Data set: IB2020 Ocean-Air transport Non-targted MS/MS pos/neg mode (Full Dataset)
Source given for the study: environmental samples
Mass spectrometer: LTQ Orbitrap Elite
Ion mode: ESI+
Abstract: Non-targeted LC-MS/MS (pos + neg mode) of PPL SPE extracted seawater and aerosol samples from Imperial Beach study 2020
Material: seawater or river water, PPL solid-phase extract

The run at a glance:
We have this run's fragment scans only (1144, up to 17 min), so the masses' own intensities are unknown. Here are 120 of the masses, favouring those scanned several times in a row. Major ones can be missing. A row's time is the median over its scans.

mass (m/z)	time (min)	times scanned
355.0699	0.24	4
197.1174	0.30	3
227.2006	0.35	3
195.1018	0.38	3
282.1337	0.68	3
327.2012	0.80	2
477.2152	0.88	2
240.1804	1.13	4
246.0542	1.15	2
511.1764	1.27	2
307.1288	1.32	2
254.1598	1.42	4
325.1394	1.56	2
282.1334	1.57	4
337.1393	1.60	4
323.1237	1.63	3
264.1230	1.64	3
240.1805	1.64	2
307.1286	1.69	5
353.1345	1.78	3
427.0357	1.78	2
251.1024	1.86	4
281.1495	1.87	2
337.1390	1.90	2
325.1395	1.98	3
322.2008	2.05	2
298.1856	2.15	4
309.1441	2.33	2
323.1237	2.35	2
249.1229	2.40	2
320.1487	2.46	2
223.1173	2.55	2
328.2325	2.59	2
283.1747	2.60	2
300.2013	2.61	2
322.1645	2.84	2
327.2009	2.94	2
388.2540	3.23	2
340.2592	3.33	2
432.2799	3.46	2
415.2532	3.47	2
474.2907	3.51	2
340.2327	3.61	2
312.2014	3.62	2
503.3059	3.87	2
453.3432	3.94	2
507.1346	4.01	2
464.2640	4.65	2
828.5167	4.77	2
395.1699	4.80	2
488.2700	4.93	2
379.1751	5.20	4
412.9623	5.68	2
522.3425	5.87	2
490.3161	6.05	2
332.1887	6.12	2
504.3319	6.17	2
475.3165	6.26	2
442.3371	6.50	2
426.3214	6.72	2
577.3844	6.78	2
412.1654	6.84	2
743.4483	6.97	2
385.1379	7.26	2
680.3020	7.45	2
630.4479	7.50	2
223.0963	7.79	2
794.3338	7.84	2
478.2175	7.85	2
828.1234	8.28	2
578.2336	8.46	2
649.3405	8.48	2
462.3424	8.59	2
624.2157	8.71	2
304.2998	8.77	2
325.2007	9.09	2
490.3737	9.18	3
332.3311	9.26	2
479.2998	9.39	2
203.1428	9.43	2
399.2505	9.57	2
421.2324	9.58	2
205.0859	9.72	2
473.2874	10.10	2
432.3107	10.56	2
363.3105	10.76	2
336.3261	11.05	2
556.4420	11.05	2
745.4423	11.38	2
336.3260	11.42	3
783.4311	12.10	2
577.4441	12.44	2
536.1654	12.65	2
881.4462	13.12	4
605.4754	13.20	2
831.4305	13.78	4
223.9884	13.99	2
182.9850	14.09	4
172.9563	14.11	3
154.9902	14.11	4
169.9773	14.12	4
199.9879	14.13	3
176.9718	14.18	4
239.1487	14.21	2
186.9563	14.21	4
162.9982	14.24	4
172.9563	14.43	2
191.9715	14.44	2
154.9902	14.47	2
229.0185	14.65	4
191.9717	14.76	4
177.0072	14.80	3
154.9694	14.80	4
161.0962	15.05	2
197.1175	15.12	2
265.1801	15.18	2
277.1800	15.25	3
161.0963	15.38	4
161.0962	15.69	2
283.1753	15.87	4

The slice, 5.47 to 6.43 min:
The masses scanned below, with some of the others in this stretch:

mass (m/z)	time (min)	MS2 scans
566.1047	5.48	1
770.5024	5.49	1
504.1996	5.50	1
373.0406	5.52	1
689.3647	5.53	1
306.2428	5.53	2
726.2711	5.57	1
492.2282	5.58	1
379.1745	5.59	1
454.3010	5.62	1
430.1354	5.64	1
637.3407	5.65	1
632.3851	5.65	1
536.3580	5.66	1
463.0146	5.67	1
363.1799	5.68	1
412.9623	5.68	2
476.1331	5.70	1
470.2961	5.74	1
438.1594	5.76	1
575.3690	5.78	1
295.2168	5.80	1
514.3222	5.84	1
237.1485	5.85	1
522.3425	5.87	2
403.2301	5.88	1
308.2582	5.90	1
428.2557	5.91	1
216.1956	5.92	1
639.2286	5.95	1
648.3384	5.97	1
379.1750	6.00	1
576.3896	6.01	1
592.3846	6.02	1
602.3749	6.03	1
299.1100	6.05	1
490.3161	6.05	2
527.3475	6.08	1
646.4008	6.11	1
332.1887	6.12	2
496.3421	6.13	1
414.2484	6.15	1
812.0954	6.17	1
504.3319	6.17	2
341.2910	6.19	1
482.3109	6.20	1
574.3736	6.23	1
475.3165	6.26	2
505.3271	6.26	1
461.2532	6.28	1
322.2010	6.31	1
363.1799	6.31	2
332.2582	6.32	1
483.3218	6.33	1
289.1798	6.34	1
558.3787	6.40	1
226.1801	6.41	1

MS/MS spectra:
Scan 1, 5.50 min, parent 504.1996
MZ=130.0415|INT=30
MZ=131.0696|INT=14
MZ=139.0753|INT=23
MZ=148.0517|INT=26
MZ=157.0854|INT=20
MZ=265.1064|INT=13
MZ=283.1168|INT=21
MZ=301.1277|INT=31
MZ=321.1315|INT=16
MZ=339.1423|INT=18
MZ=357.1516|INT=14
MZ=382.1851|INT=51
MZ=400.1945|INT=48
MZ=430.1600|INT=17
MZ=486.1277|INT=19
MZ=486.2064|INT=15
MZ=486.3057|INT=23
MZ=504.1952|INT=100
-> Low-mass fragments fit 157.0854 C8H13O3+, 139.0753 C8H11O2+, 131.0696 C6H11O3+. Tentative formulas, best first: C22H35NO10P+, score 0.13.

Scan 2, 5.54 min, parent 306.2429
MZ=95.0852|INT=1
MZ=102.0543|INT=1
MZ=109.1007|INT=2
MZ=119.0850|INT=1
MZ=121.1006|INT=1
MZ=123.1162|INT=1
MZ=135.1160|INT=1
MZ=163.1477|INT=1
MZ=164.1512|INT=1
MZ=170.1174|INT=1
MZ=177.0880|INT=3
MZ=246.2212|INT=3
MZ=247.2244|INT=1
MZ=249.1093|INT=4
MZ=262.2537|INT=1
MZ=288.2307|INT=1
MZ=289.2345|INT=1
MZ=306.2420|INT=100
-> Tentative composition C19H32NO2+. Estimated probability 0.80.
Peak formulas, by exact mass:
- 95.0852 C7H11+
- 102.0543 C4H8NO2+
- 109.1007 C8H13+ (C11H19NO2 lost)
- 119.0850 C9H11+ (C10H21NO2 lost)
- 121.1006 C9H13+ (C10H19NO2 lost)
- 123.1162 C9H15+ (C10H17NO2 lost)
- 135.1160 C10H15+ (C9H17NO2 lost)
- 163.1477 C12H19+ (C7H13NO2 lost)
- 170.1174 C9H16NO2+ (C10H16 lost)
- 246.2212 C17H28N+ (C2H4O2 lost)
- 288.2307 C19H30NO+ (H2O lost)
- 306.2420 precursor

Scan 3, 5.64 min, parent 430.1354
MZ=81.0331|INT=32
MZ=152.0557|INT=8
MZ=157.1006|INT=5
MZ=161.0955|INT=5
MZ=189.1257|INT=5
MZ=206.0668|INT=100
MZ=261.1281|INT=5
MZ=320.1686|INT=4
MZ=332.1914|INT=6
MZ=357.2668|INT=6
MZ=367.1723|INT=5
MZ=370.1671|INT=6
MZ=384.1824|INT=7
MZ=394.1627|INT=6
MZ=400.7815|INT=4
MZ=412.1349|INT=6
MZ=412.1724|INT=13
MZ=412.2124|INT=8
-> Low-mass fragments fit 157.1006 C12H13+, 81.0331 C5H5O+.

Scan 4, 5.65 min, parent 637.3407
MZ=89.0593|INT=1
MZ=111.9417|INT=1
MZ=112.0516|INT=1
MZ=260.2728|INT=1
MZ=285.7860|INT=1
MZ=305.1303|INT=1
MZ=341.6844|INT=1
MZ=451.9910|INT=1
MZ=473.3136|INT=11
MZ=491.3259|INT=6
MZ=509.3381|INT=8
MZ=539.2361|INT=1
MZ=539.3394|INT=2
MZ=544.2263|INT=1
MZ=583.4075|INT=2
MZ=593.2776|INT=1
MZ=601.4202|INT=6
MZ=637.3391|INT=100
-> Ion formula C28H54NaO14+; adduct and structure open. This ion alone may not settle the call.

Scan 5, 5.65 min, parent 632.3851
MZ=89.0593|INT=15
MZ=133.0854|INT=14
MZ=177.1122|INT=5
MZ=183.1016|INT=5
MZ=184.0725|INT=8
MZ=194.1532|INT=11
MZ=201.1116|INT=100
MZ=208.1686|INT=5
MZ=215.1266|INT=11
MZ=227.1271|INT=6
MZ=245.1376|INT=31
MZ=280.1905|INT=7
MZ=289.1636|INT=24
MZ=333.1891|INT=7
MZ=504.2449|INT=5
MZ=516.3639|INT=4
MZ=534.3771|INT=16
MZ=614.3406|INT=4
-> Ion C28H58NO14+, likely [M+NH4]+ of C28H54O14; structure open. Estimated probability 0.88.
Peak formulas, by exact mass:
- 89.0593 C4H9O2+
- 133.0854 C6H13O3+
- 177.1122 C8H17O4+
- 183.1016 C10H15O3+
- 194.1532 C12H20NO+
- 201.1116 C10H17O4+
- 208.1686 C13H22NO+
- 215.1266 C11H19O4+
- 227.1271 C12H19O4+
- 245.1376 C12H21O5+
- 280.1905 C16H26NO3+
- 289.1636 C14H25O6+
- 333.1891 C16H29O7+
Structure candidates for C28H54O14 [M+NH4]+, most likely first:
- O=C(O)CCCCCCC(=O)OCCOCCOCCOCCOCCOCCOCCOCCOCCOCCO (in silico) 0.17
- C=C(C)C(=O)OCCOCCOCCOCCOCCOCCOCCOCCOCCOCCOCCOCCO 0.08
- not listed 0.75

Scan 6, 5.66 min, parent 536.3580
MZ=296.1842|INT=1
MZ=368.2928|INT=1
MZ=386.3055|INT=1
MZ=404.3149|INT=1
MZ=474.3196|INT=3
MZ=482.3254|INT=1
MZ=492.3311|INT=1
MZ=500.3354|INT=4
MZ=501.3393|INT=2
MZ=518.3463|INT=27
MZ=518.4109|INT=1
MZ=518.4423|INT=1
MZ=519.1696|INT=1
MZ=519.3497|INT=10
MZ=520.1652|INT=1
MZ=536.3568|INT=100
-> Tentative composition C30H50NO7+. Estimated probability 0.83.
Peak formulas, by exact mass:
- 474.3196 C28H44NO5+ (C2H6O2 lost)
- 500.3354 C30H46NO5+ (2 H2O lost)
- 518.3463 C30H48NO6+ (H2O lost)
- 536.3568 precursor

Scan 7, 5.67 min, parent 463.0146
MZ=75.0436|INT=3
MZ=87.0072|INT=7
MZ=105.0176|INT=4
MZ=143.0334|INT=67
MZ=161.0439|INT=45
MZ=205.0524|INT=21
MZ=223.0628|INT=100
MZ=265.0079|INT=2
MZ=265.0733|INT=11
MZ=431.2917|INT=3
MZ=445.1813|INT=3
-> Low-mass fragments fit 161.0439 C6H9O5+, 143.0334 C6H7O4+, 87.0072 C3H3O3+.

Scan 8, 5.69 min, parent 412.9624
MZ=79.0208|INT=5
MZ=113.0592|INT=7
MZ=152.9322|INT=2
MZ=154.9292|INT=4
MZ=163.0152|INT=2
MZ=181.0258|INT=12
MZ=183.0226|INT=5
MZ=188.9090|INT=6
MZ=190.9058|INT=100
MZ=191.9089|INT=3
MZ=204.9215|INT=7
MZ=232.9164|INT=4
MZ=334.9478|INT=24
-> Reads as inorganic or metal-containing ion. Estimated probability 0.80.

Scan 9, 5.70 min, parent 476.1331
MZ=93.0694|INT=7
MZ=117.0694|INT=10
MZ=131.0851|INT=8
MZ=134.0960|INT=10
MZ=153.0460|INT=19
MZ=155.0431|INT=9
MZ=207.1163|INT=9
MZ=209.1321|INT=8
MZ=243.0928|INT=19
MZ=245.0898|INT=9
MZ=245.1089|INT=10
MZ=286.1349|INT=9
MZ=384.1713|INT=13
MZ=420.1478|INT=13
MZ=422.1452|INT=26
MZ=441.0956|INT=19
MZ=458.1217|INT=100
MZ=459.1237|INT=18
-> Precursor loses H2O to 458.1217, H2O + NH3 to 441.0956. Low-mass fragments fit 134.0960 C9H12N+, 131.0851 C10H11+, 117.0694 C9H9+, 93.0694 C7H9+.

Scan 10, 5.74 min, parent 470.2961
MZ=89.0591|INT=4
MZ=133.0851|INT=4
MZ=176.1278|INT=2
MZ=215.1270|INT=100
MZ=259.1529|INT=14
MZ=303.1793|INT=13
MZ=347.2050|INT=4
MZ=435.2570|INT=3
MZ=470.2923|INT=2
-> Ion C21H44NO10+, likely [M+NH4]+ of C21H40O10; structure open. Estimated probability 0.98.
Peak formulas, by exact mass:
- 215.1270 C11H19O4+
- 470.2923 precursor
Structure candidates for C21H40O10 [M+NH4]+, most likely first:
- O=C(O)CCCCCCCC(=O)OCCOCCOCCOCCOCCOCCO (in silico) 0.21
- not listed 0.79

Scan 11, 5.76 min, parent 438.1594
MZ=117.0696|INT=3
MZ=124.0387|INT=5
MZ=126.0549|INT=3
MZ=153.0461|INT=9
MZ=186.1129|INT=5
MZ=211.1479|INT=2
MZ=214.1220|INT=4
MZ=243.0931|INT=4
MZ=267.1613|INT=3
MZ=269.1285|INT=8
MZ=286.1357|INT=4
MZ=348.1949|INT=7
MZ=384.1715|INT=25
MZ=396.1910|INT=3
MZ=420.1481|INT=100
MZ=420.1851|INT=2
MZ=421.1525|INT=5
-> Ion C23H30Cl2NO3+, likely [M+H]+ of C23H29Cl2NO3; structure open. Estimated probability 0.80.
Peak formulas, by exact mass:
- 124.0387 C6H6NO2+
- 153.0461 C9H10Cl+
- 214.1220 C14H16NO+
- 243.0931 C16H16Cl+ (C7H14ClNO3 lost)
- 269.1285 C15H22ClO2+ (C8H8ClNO lost)
- 384.1715 C23H27ClNO2+
- 420.1481 C23H28Cl2NO2+ (H2O lost)

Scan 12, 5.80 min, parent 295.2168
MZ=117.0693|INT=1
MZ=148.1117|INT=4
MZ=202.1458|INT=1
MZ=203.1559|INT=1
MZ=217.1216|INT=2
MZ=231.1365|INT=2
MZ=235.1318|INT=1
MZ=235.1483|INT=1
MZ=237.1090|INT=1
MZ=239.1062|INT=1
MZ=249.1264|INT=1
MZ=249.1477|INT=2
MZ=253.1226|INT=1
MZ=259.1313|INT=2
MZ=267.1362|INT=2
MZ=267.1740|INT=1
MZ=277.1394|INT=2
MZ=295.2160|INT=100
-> The ion at 148.1117 would be the monomer if this is a proton-bound dimer. Low-mass fragments fit 148.1117 C10H14N+, 117.0693 C9H9+.

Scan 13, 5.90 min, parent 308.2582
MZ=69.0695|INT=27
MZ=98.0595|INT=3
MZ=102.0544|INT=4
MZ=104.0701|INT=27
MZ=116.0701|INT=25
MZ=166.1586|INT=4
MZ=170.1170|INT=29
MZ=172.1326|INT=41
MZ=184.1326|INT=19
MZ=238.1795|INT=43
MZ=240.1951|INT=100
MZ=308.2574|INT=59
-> Ion formula C19H34NO2+; adduct and structure open. Estimated probability 1.00.
Peak formulas, by exact mass:
- 69.0695 C5H9+
- 104.0701 C4H10NO2+
- 116.0701 C5H10NO2+ (C14H24 lost)
- 170.1170 C9H16NO2+ (C10H18 lost)
- 172.1326 C9H18NO2+ (C10H16 lost)
- 184.1326 C10H18NO2+ (C9H16 lost)
- 238.1795 C14H24NO2+ (C5H10 lost)
- 240.1951 C14H26NO2+ (C5H8 lost)
- 308.2574 precursor

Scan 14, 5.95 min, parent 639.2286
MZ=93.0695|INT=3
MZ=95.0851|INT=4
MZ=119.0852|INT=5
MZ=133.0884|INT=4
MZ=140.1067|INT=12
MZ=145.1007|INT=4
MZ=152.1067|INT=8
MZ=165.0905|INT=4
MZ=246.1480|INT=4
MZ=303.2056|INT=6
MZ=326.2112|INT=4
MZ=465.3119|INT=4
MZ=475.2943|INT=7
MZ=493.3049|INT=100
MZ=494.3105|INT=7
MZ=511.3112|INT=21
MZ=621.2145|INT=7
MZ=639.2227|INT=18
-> Low-mass fragments fit 152.1067 C9H14NO+, 140.1067 C8H14NO+.

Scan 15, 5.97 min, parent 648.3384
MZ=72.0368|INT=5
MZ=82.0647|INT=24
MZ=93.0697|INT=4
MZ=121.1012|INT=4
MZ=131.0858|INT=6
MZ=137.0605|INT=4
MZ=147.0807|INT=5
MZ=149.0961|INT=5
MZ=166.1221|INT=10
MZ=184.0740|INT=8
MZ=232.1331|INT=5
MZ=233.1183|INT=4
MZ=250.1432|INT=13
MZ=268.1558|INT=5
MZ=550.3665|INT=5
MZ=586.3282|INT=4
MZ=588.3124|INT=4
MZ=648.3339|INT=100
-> Low-mass fragments fit 166.1221 C10H16NO+, 93.0697 C7H9+, 82.0647 C5H8N+.

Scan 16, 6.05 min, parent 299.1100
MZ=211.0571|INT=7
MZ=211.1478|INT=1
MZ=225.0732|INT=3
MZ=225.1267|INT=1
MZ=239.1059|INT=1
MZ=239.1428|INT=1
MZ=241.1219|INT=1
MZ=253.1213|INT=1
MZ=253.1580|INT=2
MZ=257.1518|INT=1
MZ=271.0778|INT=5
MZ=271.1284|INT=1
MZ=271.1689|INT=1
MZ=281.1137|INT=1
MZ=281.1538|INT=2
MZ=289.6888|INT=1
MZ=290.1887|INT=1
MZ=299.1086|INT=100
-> Triethyl citrate, CCOC(=O)CC(O)(CC(=O)OCC)C(=O)OCC or a close isomer (C12H20O7, [M+Na]+). Estimated probability 0.94. Likely class: Carboxylic acids and derivatives.
Peak formulas, by exact mass:
- 211.0571 C8H12NaO5+ (C4H8O2 lost)
- 225.0732 C9H14NaO5+ (C3H6O2 lost)
- 271.0778 C10H16NaO7+ (C2H4 lost)
- 299.1086 precursor
Structure candidates for C12H20O7 [M+Na]+, most likely first:
- Triethyl citrate, CCOC(=O)CC(O)(CC(=O)OCC)C(=O)OCC 0.39
- not listed 0.61

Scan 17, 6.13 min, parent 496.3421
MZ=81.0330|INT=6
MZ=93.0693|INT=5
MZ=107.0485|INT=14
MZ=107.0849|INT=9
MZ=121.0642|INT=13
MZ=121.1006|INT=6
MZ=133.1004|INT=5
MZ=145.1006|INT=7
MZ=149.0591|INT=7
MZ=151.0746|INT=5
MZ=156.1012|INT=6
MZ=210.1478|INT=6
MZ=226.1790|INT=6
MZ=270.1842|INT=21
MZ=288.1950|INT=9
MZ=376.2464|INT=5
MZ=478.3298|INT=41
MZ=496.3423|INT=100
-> Ion formula C31H46NO4+; adduct and structure open. Estimated probability 0.98.
Peak formulas, by exact mass:
- 81.0330 C5H5O+
- 93.0693 C7H9+
- 107.0485 C7H7O+
- 107.0849 C8H11+
- 121.0642 C8H9O+
- 121.1006 C9H13+
- 133.1004 C10H13+
- 145.1006 C11H13+
- 149.0591 C9H9O2+
- 151.0746 C9H11O2+
- 156.1012 C8H14NO2+
- 210.1478 C12H20NO2+
- 226.1790 C13H24NO2+
- 270.1842 C18H24NO+
- 288.1950 C18H26NO2+
- 376.2464 C22H34NO4+ (C9H12 lost)
- 478.3298 C31H44NO3+ (H2O lost)
- 496.3423 precursor

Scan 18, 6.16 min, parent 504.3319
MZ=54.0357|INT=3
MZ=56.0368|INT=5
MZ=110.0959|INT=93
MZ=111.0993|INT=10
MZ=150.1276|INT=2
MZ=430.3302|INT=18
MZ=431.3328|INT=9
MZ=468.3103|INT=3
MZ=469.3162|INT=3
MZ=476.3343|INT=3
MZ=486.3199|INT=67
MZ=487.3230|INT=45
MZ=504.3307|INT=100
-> Ion C29H46NO6+, likely [M+H]+ of C29H45NO6; structure open. Estimated probability 0.88.
Peak formulas, by exact mass:
- 110.0959 C7H12N+
- 430.3302 C27H44NO3+ (C2H2O3 lost)
- 486.3199 C29H44NO5+ (H2O lost)
- 504.3307 precursor

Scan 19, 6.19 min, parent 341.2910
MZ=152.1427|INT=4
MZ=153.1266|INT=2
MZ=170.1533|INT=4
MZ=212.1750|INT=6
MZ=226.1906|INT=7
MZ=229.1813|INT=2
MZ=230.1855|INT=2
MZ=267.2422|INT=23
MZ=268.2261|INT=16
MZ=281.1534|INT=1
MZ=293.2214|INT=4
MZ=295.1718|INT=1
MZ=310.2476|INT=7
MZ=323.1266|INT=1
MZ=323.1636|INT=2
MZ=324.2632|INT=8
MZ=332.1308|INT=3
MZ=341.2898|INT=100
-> Ion C18H37N4O2+, likely [M+H]+ of C18H36N4O2; structure open. Estimated probability 0.80.
Peak formulas, by exact mass:
- 152.1427 C10H18N+ (C8H19N3O2 lost)
- 153.1266 C10H17O+ (C8H20N4O lost)
- 170.1533 C10H20NO+ (C8H17N3O lost)
- 212.1750 C11H22N3O+ (C7H15NO lost)
- 226.1906 C12H24N3O+ (C6H13NO lost)
- 230.1855 C11H24N3O2+ (C7H13N lost)
- 267.2422 C16H31N2O+ (C2H6N2O lost)
- 268.2261 C16H30NO2+ (C2H7N3 lost)
- 310.2476 C17H32N3O2+ (CH5N lost)
- 324.2632 C18H34N3O2+ (NH3 lost)
- 341.2898 precursor

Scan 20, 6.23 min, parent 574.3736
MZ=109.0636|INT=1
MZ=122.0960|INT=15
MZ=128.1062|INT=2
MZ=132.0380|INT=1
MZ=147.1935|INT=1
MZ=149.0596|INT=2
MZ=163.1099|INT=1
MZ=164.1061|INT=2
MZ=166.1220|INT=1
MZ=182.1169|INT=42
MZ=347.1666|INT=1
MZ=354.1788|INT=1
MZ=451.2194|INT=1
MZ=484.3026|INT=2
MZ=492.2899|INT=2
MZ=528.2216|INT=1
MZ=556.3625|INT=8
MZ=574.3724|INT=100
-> C33H52NO7+ fits the precursor's mass; [M+H]+ of C33H51NO7. Structure not assigned.
Peak formulas, by exact mass:
- 122.0960 C8H12N+
- 128.1062 C7H14NO+
- 182.1169 C10H16NO2+
- 484.3026 C29H42NO5+ (C4H10O2 lost)
- 556.3625 C33H50NO6+ (H2O lost)
- 574.3724 precursor

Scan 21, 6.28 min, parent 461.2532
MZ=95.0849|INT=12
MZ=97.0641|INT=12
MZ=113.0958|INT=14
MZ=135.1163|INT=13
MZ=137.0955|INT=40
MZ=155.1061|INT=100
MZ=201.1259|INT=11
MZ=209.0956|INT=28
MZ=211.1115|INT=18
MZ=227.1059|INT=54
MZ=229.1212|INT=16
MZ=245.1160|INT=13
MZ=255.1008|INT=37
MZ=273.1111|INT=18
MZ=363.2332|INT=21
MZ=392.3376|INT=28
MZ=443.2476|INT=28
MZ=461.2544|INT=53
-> Tentative formulas, best first: C26H37O7+, score 0.60. The first would be C26H36O7 as [M+H]+. If C26H37O7+: peaks explained: 273.1111 C16H17O4+, 255.1008 C16H15O3+, 245.1160 C15H17O3+, 229.1212 C15H17O2+, 227.1059 C15H15O2+, 211.1115 C15H15O+, 209.0956 C15H13O+, 201.1259 C14H17O+, 155.1061 C9H15O2+, 137.0955 C9H13O+, 135.1163 C10H15+, 113.0958 C7H13O+, 97.0641 C6H9O+, 95.0849 C7H11+.

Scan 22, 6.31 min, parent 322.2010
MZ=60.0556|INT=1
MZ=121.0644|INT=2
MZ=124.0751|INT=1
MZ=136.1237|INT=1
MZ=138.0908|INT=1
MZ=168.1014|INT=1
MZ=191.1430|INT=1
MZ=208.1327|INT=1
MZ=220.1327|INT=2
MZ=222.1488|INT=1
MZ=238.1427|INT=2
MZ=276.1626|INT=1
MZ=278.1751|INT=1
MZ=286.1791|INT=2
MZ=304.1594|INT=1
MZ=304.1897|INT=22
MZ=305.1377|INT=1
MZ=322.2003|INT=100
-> Ion formula C18H28NO4+; adduct and structure open. Estimated probability 1.00.
Peak formulas, by exact mass:
- 121.0644 C8H9O+
- 124.0751 C7H10NO+ (C11H18O3 lost)
- 220.1327 C13H18NO2+ (C5H10O2 lost)
- 238.1427 C13H20NO3+ (C5H8O lost)
- 286.1791 C18H24NO2+ (2 H2O lost)
- 304.1897 C18H26NO3+ (H2O lost)
- 322.2003 precursor

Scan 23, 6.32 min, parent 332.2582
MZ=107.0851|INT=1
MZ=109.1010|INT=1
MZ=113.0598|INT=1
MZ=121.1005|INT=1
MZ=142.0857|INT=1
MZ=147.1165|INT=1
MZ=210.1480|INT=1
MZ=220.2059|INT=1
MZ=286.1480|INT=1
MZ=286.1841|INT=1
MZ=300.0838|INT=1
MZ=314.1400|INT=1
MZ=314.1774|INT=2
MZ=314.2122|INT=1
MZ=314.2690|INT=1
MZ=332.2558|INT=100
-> Tentative composition C21H34NO2+. A better scan would help confirm this.

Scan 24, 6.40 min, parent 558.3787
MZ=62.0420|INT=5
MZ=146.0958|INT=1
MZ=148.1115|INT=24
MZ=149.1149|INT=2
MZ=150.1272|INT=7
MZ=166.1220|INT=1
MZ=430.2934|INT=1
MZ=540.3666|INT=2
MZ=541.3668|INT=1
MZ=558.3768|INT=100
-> Tentative composition C33H52NO6+. This ion alone may not settle the call. Estimated probability 0.54.
Peak formulas, by exact mass:
- 148.1115 C10H14N+
- 150.1272 C10H16N+
- 540.3666 C33H50NO5+ (H2O lost)
- 558.3768 precursor

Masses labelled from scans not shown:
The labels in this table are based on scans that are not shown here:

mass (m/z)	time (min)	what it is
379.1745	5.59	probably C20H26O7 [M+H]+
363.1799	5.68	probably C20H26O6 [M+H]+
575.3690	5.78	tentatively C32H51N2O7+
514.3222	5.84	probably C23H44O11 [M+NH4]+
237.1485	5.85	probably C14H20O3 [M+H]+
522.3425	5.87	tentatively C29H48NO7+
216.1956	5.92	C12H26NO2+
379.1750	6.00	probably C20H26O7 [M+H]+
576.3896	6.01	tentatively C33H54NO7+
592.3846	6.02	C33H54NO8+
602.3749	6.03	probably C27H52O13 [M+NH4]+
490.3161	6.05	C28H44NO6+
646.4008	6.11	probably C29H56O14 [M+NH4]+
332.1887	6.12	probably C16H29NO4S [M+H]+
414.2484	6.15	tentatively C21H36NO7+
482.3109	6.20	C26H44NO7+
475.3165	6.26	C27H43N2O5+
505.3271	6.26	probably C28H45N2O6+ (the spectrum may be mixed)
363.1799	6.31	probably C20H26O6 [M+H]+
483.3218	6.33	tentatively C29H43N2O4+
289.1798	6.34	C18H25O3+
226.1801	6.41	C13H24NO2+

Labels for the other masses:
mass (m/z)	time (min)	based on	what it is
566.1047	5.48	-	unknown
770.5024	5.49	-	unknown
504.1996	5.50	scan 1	unknown
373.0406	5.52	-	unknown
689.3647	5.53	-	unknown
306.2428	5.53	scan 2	tentatively C19H32NO2+
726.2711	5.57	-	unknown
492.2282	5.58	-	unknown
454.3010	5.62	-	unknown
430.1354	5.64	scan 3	unknown
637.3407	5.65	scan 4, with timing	probably [M+Na]+ of the molecule that gives 632.3851 (C28H54O14)
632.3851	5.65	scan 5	probably C28H54O14 [M+NH4]+
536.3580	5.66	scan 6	tentatively C30H50NO7+
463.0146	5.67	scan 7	unknown
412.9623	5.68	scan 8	probably an inorganic or metal-containing ion
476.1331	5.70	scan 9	unknown
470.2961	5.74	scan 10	probably C21H40O10 [M+NH4]+
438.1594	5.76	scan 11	probably C23H29Cl2NO3 [M+H]+
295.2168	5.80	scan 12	unknown
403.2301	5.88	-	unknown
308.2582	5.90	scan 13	C19H34NO2+
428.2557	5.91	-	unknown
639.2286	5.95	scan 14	unknown
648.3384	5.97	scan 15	unknown
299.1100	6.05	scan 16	Triethyl citrate or an isomer, C12H20O7 [M+Na]+, usually a lab contaminant
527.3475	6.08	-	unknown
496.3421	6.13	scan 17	C31H46NO4+
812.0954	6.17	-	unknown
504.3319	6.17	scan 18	probably C29H45NO6 [M+H]+
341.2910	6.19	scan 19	probably C18H36N4O2 [M+H]+
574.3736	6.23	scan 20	probably C33H51NO7 [M+H]+
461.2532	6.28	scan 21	unknown
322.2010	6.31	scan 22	C18H28NO4+
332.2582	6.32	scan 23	tentatively C21H34NO2+
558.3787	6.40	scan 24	tentatively C33H52NO6+

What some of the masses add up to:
- At 5.65 min, 2 masses probably come from one molecule, C28H54O14: 632.3851 [M+NH4]+ and 637.3407 [M+Na]+.